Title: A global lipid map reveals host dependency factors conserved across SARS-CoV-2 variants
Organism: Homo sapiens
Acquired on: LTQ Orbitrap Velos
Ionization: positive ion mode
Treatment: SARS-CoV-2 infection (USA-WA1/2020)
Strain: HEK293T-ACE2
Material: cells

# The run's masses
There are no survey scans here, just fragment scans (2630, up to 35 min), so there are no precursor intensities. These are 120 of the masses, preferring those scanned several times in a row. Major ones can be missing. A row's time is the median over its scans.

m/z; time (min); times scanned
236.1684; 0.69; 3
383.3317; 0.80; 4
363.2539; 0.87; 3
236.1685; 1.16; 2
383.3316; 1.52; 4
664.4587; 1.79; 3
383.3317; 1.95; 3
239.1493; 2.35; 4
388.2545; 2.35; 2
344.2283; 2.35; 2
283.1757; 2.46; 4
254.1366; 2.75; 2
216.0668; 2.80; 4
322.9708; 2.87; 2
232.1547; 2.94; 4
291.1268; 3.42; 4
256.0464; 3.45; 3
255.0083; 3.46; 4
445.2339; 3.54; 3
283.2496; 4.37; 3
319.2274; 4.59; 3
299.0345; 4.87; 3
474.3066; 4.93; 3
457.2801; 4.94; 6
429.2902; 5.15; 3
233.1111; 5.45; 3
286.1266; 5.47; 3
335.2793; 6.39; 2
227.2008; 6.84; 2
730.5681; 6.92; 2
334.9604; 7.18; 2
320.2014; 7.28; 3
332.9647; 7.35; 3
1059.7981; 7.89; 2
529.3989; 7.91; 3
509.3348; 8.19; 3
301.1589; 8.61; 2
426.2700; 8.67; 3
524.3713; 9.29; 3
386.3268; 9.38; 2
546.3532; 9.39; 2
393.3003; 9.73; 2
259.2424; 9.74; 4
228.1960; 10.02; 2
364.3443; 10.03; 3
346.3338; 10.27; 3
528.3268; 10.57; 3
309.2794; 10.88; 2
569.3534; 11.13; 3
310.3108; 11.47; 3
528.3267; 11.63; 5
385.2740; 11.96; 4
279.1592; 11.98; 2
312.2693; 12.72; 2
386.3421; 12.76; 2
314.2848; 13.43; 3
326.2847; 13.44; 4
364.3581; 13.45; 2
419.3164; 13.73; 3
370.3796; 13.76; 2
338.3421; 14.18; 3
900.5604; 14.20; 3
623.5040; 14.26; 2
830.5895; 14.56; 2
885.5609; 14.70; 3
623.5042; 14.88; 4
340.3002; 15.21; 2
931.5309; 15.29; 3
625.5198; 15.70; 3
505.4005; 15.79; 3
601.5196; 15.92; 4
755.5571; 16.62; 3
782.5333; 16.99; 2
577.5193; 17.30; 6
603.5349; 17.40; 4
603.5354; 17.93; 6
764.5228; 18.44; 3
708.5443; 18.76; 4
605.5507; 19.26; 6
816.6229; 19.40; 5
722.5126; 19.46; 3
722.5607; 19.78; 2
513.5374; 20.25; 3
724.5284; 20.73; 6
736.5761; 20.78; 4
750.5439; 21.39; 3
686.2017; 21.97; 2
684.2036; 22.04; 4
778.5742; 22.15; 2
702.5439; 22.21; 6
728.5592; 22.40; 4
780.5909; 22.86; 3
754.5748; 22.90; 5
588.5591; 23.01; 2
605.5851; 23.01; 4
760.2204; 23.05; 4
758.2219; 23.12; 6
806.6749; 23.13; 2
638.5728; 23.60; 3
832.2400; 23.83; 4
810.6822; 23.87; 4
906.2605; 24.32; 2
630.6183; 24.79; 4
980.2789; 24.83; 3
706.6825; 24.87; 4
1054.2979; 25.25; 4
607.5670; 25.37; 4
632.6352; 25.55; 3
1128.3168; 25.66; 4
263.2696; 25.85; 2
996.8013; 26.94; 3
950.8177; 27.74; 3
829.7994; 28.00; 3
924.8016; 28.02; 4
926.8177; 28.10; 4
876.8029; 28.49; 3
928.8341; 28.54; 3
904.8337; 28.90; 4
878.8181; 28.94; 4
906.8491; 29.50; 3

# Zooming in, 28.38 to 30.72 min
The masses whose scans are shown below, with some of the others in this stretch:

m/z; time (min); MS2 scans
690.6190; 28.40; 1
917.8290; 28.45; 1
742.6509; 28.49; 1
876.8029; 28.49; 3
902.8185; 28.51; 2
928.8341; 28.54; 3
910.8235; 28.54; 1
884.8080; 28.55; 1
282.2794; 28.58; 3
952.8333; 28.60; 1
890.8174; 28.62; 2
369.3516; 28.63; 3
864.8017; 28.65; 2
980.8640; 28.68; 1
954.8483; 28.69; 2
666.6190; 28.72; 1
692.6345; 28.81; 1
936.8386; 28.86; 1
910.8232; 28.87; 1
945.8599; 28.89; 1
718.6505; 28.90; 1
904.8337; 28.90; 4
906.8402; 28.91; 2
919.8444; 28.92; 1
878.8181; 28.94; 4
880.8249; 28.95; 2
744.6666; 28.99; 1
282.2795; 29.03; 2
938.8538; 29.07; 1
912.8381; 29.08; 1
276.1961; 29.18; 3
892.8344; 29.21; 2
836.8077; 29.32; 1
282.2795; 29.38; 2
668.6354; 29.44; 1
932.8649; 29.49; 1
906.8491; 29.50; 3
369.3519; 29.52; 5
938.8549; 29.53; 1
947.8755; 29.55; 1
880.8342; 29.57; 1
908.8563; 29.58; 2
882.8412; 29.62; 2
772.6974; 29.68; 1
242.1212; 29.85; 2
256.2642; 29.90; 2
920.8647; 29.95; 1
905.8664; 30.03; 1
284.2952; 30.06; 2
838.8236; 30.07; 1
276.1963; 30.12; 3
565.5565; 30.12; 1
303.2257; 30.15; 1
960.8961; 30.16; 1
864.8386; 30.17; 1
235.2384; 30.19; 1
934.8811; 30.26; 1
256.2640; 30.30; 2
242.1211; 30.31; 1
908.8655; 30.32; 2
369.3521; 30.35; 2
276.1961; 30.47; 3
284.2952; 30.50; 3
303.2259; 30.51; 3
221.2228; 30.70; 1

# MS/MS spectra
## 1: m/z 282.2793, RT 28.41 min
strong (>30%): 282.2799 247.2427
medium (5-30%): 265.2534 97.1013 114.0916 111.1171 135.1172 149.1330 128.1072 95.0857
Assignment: FA 18:1 amide, C18H35NO, [M+H]+ (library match). The chain is known only by its carbons and double bonds.
Peak formulas, by exact mass:
  95.0857 C7H11+ (C11H25NO lost)
  97.1013 C7H13+ (C11H23NO lost)
  111.1171 C8H15+ (C10H21NO lost)
  114.0916 C6H12NO+ (C12H24 lost)
  128.1072 C7H14NO+ (C11H22 lost)
  135.1172 C10H15+
  149.1330 C11H17+
  247.2427 C18H31+ (H2O + NH3 lost)
  265.2534 C18H33O+ (NH3 lost)
  282.2799 precursor

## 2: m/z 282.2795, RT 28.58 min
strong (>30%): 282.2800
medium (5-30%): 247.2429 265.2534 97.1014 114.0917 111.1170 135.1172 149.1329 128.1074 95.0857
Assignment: Lipid FA 18:1 amide (C18H35NO, [M+H]+), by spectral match.
Peak formulas, by exact mass:
  95.0857 C7H11+ (C11H25NO lost)
  97.1014 C7H13+ (C11H23NO lost)
  111.1170 C8H15+ (C10H21NO lost)
  114.0917 C6H12NO+ (C12H24 lost)
  128.1074 C7H14NO+ (C11H22 lost)
  135.1172 C10H15+
  149.1329 C11H17+
  247.2429 C18H31+ (H2O + NH3 lost)
  265.2534 C18H33O+ (NH3 lost)
  282.2800 precursor

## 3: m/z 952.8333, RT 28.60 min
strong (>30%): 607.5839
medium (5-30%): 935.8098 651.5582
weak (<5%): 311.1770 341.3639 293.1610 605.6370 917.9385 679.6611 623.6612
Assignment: Tentative composition C61H110NO6+.
Peak formulas, by exact mass:
  607.5839 C43H75O+
  651.5582 C40H75O6+
  935.8098 C61H107O6+ (NH3 lost)

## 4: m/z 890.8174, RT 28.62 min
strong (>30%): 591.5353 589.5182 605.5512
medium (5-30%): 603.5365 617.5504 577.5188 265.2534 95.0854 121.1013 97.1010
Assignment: [M+NH4]+ of TG 53:2, C56H104O6 (rule-based lipid annotation).
Peak formulas, by exact mass:
  95.0854 C7H11+
  97.1010 C7H13+
  121.1013 C9H13+
  265.2534 C18H33O+
  577.5188 C37H69O4+
  589.5182 C38H69O4+
  591.5353 C38H71O4+
  603.5365 C39H71O4+
  605.5512 C39H73O4+
  617.5504 C40H73O4+

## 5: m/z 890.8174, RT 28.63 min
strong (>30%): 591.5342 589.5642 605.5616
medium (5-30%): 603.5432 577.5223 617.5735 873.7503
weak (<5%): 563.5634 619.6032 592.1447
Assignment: Ion formula C56H108NO6+; adduct and structure open. Likely class: Glycerolipids.
Peak formulas, by exact mass:
  577.5223 C37H69O4+
  591.5342 C38H71O4+
  617.5735 C37H77O6+

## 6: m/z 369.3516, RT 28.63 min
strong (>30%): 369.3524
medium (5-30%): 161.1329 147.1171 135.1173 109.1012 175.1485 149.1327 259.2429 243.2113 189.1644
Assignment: Ion formula C27H45+; adduct and structure open. Likely class: Steroids and steroid derivatives.
Peak formulas, by exact mass:
  109.1012 C8H13+
  135.1173 C10H15+
  147.1171 C11H15+
  149.1327 C11H17+
  161.1329 C12H17+
  175.1485 C13H19+ (C14H26 lost)
  189.1644 C14H21+ (C13H24 lost)
  243.2113 C18H27+ (C9H18 lost)
  259.2429 C19H31+ (C8H14 lost)
  369.3524 precursor

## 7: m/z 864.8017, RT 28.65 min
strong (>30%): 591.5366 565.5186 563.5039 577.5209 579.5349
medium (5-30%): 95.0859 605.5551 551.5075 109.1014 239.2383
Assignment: triacylglycerol; TG 51:1; C54H102O6; [M+NH4]+.
Peak formulas, by exact mass:
  95.0859 C7H11+
  109.1014 C8H13+
  239.2383 C16H31O+
  563.5039 C36H67O4+
  565.5186 C36H69O4+
  577.5209 C37H69O4+
  579.5349 C37H71O4+
  591.5366 C38H71O4+

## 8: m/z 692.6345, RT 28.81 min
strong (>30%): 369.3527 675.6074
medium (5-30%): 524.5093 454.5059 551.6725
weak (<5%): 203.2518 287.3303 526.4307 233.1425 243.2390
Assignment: Lipid: CE 20:3 (C47H78O2, [M+NH4]+).
Peak formulas, by exact mass:
  369.3527 C27H45+
  675.6074 C47H79O2+ (NH3 lost)

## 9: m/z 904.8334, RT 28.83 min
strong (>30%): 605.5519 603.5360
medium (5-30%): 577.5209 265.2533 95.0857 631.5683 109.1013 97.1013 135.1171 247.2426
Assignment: [M+NH4]+ of TG 54:2, C57H106O6 (rule-based lipid annotation). Sum composition; the individual chains are not resolved.
Peak formulas, by exact mass:
  95.0857 C7H11+
  97.1013 C7H13+
  109.1013 C8H13+
  135.1171 C10H15+
  247.2426 C18H31+
  265.2533 C18H33O+
  577.5209 C37H69O4+
  603.5360 C39H71O4+
  605.5519 C39H73O4+
  631.5683 C41H75O4+

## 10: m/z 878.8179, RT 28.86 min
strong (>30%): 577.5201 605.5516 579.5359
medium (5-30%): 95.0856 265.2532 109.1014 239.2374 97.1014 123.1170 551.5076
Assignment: triacylglycerol; TG 52:1; C55H104O6; [M+NH4]+. Only the total of carbons and double bonds is known.
Peak formulas, by exact mass:
  95.0856 C7H11+
  97.1014 C7H13+
  109.1014 C8H13+
  123.1170 C9H15+
  239.2374 C16H31O+
  265.2532 C18H33O+
  577.5201 C37H69O4+
  579.5359 C37H71O4+
  605.5516 C39H73O4+

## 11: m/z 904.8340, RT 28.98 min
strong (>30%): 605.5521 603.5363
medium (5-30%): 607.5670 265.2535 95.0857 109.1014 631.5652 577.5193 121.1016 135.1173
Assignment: [M+NH4]+ of TG 54:2, C57H106O6 (rule-based lipid annotation).
Peak formulas, by exact mass:
  95.0857 C7H11+
  109.1014 C8H13+
  121.1016 C9H13+
  135.1173 C10H15+
  265.2535 C18H33O+
  577.5193 C37H69O4+
  603.5363 C39H71O4+
  605.5521 C39H73O4+
  607.5670 C39H75O4+
  631.5652 C41H75O4+

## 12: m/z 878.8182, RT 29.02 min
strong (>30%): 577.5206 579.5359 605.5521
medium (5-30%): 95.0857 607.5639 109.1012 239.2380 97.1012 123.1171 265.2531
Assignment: Lipid: TG 52:1 (C55H104O6, [M+NH4]+).
Peak formulas, by exact mass:
  95.0857 C7H11+
  97.1012 C7H13+
  109.1012 C8H13+
  123.1171 C9H15+
  239.2380 C16H31O+
  265.2531 C18H33O+
  577.5206 C37H69O4+
  579.5359 C37H71O4+
  605.5521 C39H73O4+

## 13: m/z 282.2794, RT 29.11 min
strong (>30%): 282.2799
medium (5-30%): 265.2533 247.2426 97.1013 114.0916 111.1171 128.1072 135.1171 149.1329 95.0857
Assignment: [M+H]+ of FA 18:1 amide, C18H35NO; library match, given at the level the spectrum supports.
Peak formulas, by exact mass:
  95.0857 C7H11+ (C11H25NO lost)
  97.1013 C7H13+ (C11H23NO lost)
  111.1171 C8H15+ (C10H21NO lost)
  114.0916 C6H12NO+ (C12H24 lost)
  128.1072 C7H14NO+ (C11H22 lost)
  135.1171 C10H15+
  149.1329 C11H17+
  247.2426 C18H31+ (H2O + NH3 lost)
  265.2533 C18H33O+ (NH3 lost)
  282.2799 precursor

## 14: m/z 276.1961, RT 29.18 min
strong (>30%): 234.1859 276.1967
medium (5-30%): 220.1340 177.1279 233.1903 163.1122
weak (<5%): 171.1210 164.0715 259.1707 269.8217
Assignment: Ion formula C17H26NO2+; adduct and structure open.
Peak formulas, by exact mass:
  163.1122 C11H15O+ (C6H11NO lost)
  177.1279 C12H17O+ (C5H9NO lost)
  220.1340 C13H18NO2+ (C4H8 lost)
  233.1903 C16H25O+ (HNCO lost)
  234.1859 C15H24NO+ (C2H2O lost)
  276.1967 precursor

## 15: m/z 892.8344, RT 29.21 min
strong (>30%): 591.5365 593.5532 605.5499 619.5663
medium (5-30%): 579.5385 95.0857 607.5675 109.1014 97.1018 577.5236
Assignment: Level 3: TG 53:1 | C56H106O6 | [M+NH4]+.
Peak formulas, by exact mass:
  95.0857 C7H11+
  97.1018 C7H13+
  109.1014 C8H13+
  591.5365 C38H71O4+
  593.5532 C38H73O4+
  605.5499 C39H73O4+
  607.5675 C39H75O4+
  619.5663 C40H75O4+

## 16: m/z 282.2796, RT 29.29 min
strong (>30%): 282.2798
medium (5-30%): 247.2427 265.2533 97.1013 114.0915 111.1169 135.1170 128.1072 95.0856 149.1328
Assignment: [M+H]+ of FA 18:1 amide, C18H35NO; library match, given at the level the spectrum supports.
Peak formulas, by exact mass:
  95.0856 C7H11+ (C11H25NO lost)
  97.1013 C7H13+ (C11H23NO lost)
  111.1169 C8H15+ (C10H21NO lost)
  114.0915 C6H12NO+ (C12H24 lost)
  128.1072 C7H14NO+ (C11H22 lost)
  135.1170 C10H15+
  149.1328 C11H17+
  247.2427 C18H31+ (H2O + NH3 lost)
  265.2533 C18H33O+ (NH3 lost)
  282.2798 precursor

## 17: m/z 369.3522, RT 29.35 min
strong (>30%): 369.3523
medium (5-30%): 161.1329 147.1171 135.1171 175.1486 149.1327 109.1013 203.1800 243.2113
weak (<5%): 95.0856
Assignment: Ion formula C27H45+; adduct and structure open.
Peak formulas, by exact mass:
  95.0856 C7H11+
  109.1013 C8H13+
  135.1171 C10H15+
  147.1171 C11H15+
  149.1327 C11H17+
  161.1329 C12H17+
  175.1486 C13H19+ (C14H26 lost)
  203.1800 C15H23+ (C12H22 lost)
  243.2113 C18H27+ (C9H18 lost)
  369.3523 precursor

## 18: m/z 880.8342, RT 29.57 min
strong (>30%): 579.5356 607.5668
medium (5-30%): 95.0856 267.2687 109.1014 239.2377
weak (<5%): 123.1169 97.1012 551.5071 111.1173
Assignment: Level 3: TG 52:0 | C55H106O6 | [M+NH4]+.
Peak formulas, by exact mass:
  95.0856 C7H11+
  97.1012 C7H13+
  109.1014 C8H13+
  123.1169 C9H15+
  239.2377 C16H31O+
  267.2687 C18H35O+
  579.5356 C37H71O4+
  607.5668 C39H75O4+

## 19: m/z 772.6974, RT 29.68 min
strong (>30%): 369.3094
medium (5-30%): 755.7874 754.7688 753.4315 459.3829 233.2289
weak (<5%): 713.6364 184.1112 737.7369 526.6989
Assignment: Tentative composition C53H90NO2+. Much of the strong signal is not assigned to this ion.

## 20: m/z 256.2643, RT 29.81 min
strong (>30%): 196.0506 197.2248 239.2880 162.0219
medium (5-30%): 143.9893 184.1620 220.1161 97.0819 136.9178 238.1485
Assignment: Tentative composition C16H34NO+. This scan alone may not settle the call. Much of the strong signal is not assigned to this ion.

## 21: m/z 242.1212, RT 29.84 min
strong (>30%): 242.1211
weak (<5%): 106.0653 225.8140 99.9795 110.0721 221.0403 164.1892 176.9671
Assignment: Tentative composition C12H20NO2S+.

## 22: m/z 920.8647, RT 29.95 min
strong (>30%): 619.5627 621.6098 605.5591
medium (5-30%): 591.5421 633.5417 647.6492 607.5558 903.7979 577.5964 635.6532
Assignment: Ion formula C58H114NO6+; adduct and structure open.

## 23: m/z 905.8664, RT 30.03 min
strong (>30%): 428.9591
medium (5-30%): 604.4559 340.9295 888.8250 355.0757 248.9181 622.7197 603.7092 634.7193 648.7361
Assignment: Tentative composition C57H113N2O5+. Another ion of the same compound would help confirm this. Much of the strong signal is not assigned to this ion.

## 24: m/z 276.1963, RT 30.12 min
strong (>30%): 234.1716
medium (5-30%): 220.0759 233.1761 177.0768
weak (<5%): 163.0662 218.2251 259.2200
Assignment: Tentative composition C17H26NO2+. This scan alone may not settle the call. Much of the strong signal is not assigned to this ion.

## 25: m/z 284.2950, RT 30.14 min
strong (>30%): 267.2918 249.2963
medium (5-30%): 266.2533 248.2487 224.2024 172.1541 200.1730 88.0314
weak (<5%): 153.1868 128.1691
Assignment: Ion formula C18H38NO+; adduct and structure open.

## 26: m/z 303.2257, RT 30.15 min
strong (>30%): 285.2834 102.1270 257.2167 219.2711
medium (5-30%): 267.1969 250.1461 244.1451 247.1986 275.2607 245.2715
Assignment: Tentative composition C13H32N2NaO4+. Another ion of the same compound would help confirm this. Much of the strong signal is not assigned to this ion.

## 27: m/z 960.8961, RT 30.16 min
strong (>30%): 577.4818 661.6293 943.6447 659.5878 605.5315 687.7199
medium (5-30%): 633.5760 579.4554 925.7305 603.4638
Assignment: Tentative composition C61H118NO6+.

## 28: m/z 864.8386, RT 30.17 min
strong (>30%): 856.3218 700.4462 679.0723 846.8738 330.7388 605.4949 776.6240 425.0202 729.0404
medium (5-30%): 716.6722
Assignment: Tentative composition C55H110NO5+. This scan alone may not settle the call. Much of the strong signal is not assigned to this ion.

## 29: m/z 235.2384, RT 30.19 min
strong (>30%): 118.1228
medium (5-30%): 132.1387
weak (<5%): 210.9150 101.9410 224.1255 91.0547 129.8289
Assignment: Tentative composition C12H31N2O2+.
Peak formulas, by exact mass:
  118.1228 C6H16NO+ (C6H15NO lost)
  132.1387 C7H18NO+ (C5H13NO lost)

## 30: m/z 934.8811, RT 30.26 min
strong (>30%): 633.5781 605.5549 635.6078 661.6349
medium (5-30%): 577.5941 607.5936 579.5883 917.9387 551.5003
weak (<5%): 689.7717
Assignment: Ion formula C59H116NO6+; adduct and structure open.

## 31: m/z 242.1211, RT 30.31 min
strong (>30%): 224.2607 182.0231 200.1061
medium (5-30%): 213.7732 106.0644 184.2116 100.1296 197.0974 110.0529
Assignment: Tentative composition C12H20NO2S+. This scan alone may not settle the call. Much of the strong signal is not assigned to this ion.

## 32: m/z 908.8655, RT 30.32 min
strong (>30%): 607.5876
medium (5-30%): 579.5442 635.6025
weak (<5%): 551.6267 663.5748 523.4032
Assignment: Ion formula C57H114NO6+; adduct and structure open.

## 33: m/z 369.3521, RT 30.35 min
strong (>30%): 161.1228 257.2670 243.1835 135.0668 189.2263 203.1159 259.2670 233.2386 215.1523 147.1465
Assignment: Ion formula C27H45+; adduct and structure open. This scan alone may not settle the call. Much of the strong signal is not assigned to this ion.

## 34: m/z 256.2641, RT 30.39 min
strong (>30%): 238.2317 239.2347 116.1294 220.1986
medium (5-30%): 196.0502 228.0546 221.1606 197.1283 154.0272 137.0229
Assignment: Tentative composition C16H34NO+. This scan alone may not settle the call. Much of the strong signal is not assigned to this ion.

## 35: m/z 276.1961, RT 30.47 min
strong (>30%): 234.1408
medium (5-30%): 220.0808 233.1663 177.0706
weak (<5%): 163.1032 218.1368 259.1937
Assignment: Ion formula C17H26NO2+; adduct and structure open. This scan alone may not settle the call. Much of the strong signal is not assigned to this ion.

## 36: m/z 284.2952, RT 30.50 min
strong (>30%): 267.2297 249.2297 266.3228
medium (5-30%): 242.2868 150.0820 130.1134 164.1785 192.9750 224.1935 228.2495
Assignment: Tentative composition C18H38NO+. Much of the strong signal is not assigned to this ion.

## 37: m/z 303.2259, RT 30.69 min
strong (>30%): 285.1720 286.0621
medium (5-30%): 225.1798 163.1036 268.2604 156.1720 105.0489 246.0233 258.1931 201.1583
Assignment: Tentative composition C13H32N2NaO4+. Another ion of the same compound would help confirm this. Much of the strong signal is not assigned to this ion.

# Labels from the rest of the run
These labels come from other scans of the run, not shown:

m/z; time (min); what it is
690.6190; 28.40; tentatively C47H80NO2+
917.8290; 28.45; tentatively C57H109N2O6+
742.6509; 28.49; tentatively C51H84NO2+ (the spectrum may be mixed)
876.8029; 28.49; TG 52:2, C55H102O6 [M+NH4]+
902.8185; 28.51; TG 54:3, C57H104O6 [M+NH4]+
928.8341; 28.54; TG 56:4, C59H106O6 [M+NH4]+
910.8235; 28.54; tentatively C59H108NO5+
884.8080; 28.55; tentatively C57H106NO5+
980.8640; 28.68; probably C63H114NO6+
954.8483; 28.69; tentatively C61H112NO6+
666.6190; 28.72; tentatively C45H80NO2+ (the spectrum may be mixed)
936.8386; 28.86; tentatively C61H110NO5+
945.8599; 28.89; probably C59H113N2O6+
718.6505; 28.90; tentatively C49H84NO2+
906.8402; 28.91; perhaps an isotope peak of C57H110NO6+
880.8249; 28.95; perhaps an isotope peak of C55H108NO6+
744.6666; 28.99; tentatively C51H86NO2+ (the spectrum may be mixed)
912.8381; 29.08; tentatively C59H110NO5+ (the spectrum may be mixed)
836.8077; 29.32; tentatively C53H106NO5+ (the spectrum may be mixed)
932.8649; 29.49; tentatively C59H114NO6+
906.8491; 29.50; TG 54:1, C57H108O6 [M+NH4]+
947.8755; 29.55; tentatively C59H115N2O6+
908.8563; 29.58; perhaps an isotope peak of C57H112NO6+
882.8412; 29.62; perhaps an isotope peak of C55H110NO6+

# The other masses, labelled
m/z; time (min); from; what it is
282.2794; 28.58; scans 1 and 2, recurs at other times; putatively FA 18:1 amide, C18H35NO [M+H]+, usually a lab contaminant (perhaps background, or a peak's tail)
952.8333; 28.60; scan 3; tentatively C61H110NO6+
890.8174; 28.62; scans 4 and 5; TG 53:2, C56H104O6 [M+NH4]+
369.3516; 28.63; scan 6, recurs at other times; C27H45+ (perhaps background, or a peak's tail)
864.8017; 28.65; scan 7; TG 51:1, C54H102O6 [M+NH4]+
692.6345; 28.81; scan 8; CE 20:3, C47H78O2 [M+NH4]+
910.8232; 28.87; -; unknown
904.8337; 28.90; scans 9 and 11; TG 54:2, C57H106O6 [M+NH4]+
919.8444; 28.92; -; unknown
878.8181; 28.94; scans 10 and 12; TG 52:1, C55H104O6 [M+NH4]+
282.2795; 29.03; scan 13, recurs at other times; putatively FA 18:1 amide, C18H35NO [M+H]+, usually a lab contaminant (perhaps background, or a peak's tail)
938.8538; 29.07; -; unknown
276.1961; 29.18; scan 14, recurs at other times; C17H26NO2+ (perhaps background, or a peak's tail)
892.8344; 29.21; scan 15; TG 53:1, C56H106O6 [M+NH4]+
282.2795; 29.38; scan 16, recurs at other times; putatively FA 18:1 amide, C18H35NO [M+H]+, usually a lab contaminant (perhaps background, or a peak's tail)
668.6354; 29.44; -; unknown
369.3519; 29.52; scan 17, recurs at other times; C27H45+ (perhaps background, or a peak's tail)
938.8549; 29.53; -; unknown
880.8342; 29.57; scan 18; TG 52:0, C55H106O6 [M+NH4]+
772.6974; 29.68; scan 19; tentatively C53H90NO2+ (the spectrum may be mixed)
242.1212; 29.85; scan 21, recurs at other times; tentatively C12H20NO2S+ (perhaps background, or a peak's tail)
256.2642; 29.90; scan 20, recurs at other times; tentatively C16H34NO+ (the spectrum may be mixed) (perhaps background, or a peak's tail)
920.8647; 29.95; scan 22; probably C58H114NO6+
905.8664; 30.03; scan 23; tentatively C57H113N2O5+ (the spectrum may be mixed)
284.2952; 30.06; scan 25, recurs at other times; C18H38NO+ (perhaps background, or a peak's tail)
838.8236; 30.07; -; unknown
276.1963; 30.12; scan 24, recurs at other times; tentatively C17H26NO2+ (the spectrum may be mixed) (perhaps background, or a peak's tail)
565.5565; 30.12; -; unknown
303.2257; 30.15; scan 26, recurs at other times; tentatively C13H32N2NaO4+ (the spectrum may be mixed) (perhaps background, or a peak's tail)
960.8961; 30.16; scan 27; tentatively C61H118NO6+
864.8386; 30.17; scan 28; tentatively C55H110NO5+ (the spectrum may be mixed)
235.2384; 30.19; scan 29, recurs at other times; tentatively C12H31N2O2+ (perhaps background, or a peak's tail)
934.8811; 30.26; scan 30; probably C59H116NO6+
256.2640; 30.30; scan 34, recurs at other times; tentatively C16H34NO+ (the spectrum may be mixed) (perhaps background, or a peak's tail)
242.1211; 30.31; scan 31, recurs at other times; tentatively C12H20NO2S+ (the spectrum may be mixed) (perhaps background, or a peak's tail)
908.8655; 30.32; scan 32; probably C57H114NO6+
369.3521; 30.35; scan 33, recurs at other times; probably C27H45+ (the spectrum may be mixed) (perhaps background, or a peak's tail)
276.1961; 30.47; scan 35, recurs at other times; probably C17H26NO2+ (the spectrum may be mixed) (perhaps background, or a peak's tail)
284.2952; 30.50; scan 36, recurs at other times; tentatively C18H38NO+ (the spectrum may be mixed) (perhaps background, or a peak's tail)
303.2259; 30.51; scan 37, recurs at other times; tentatively C13H32N2NaO4+ (the spectrum may be mixed) (perhaps background, or a peak's tail)
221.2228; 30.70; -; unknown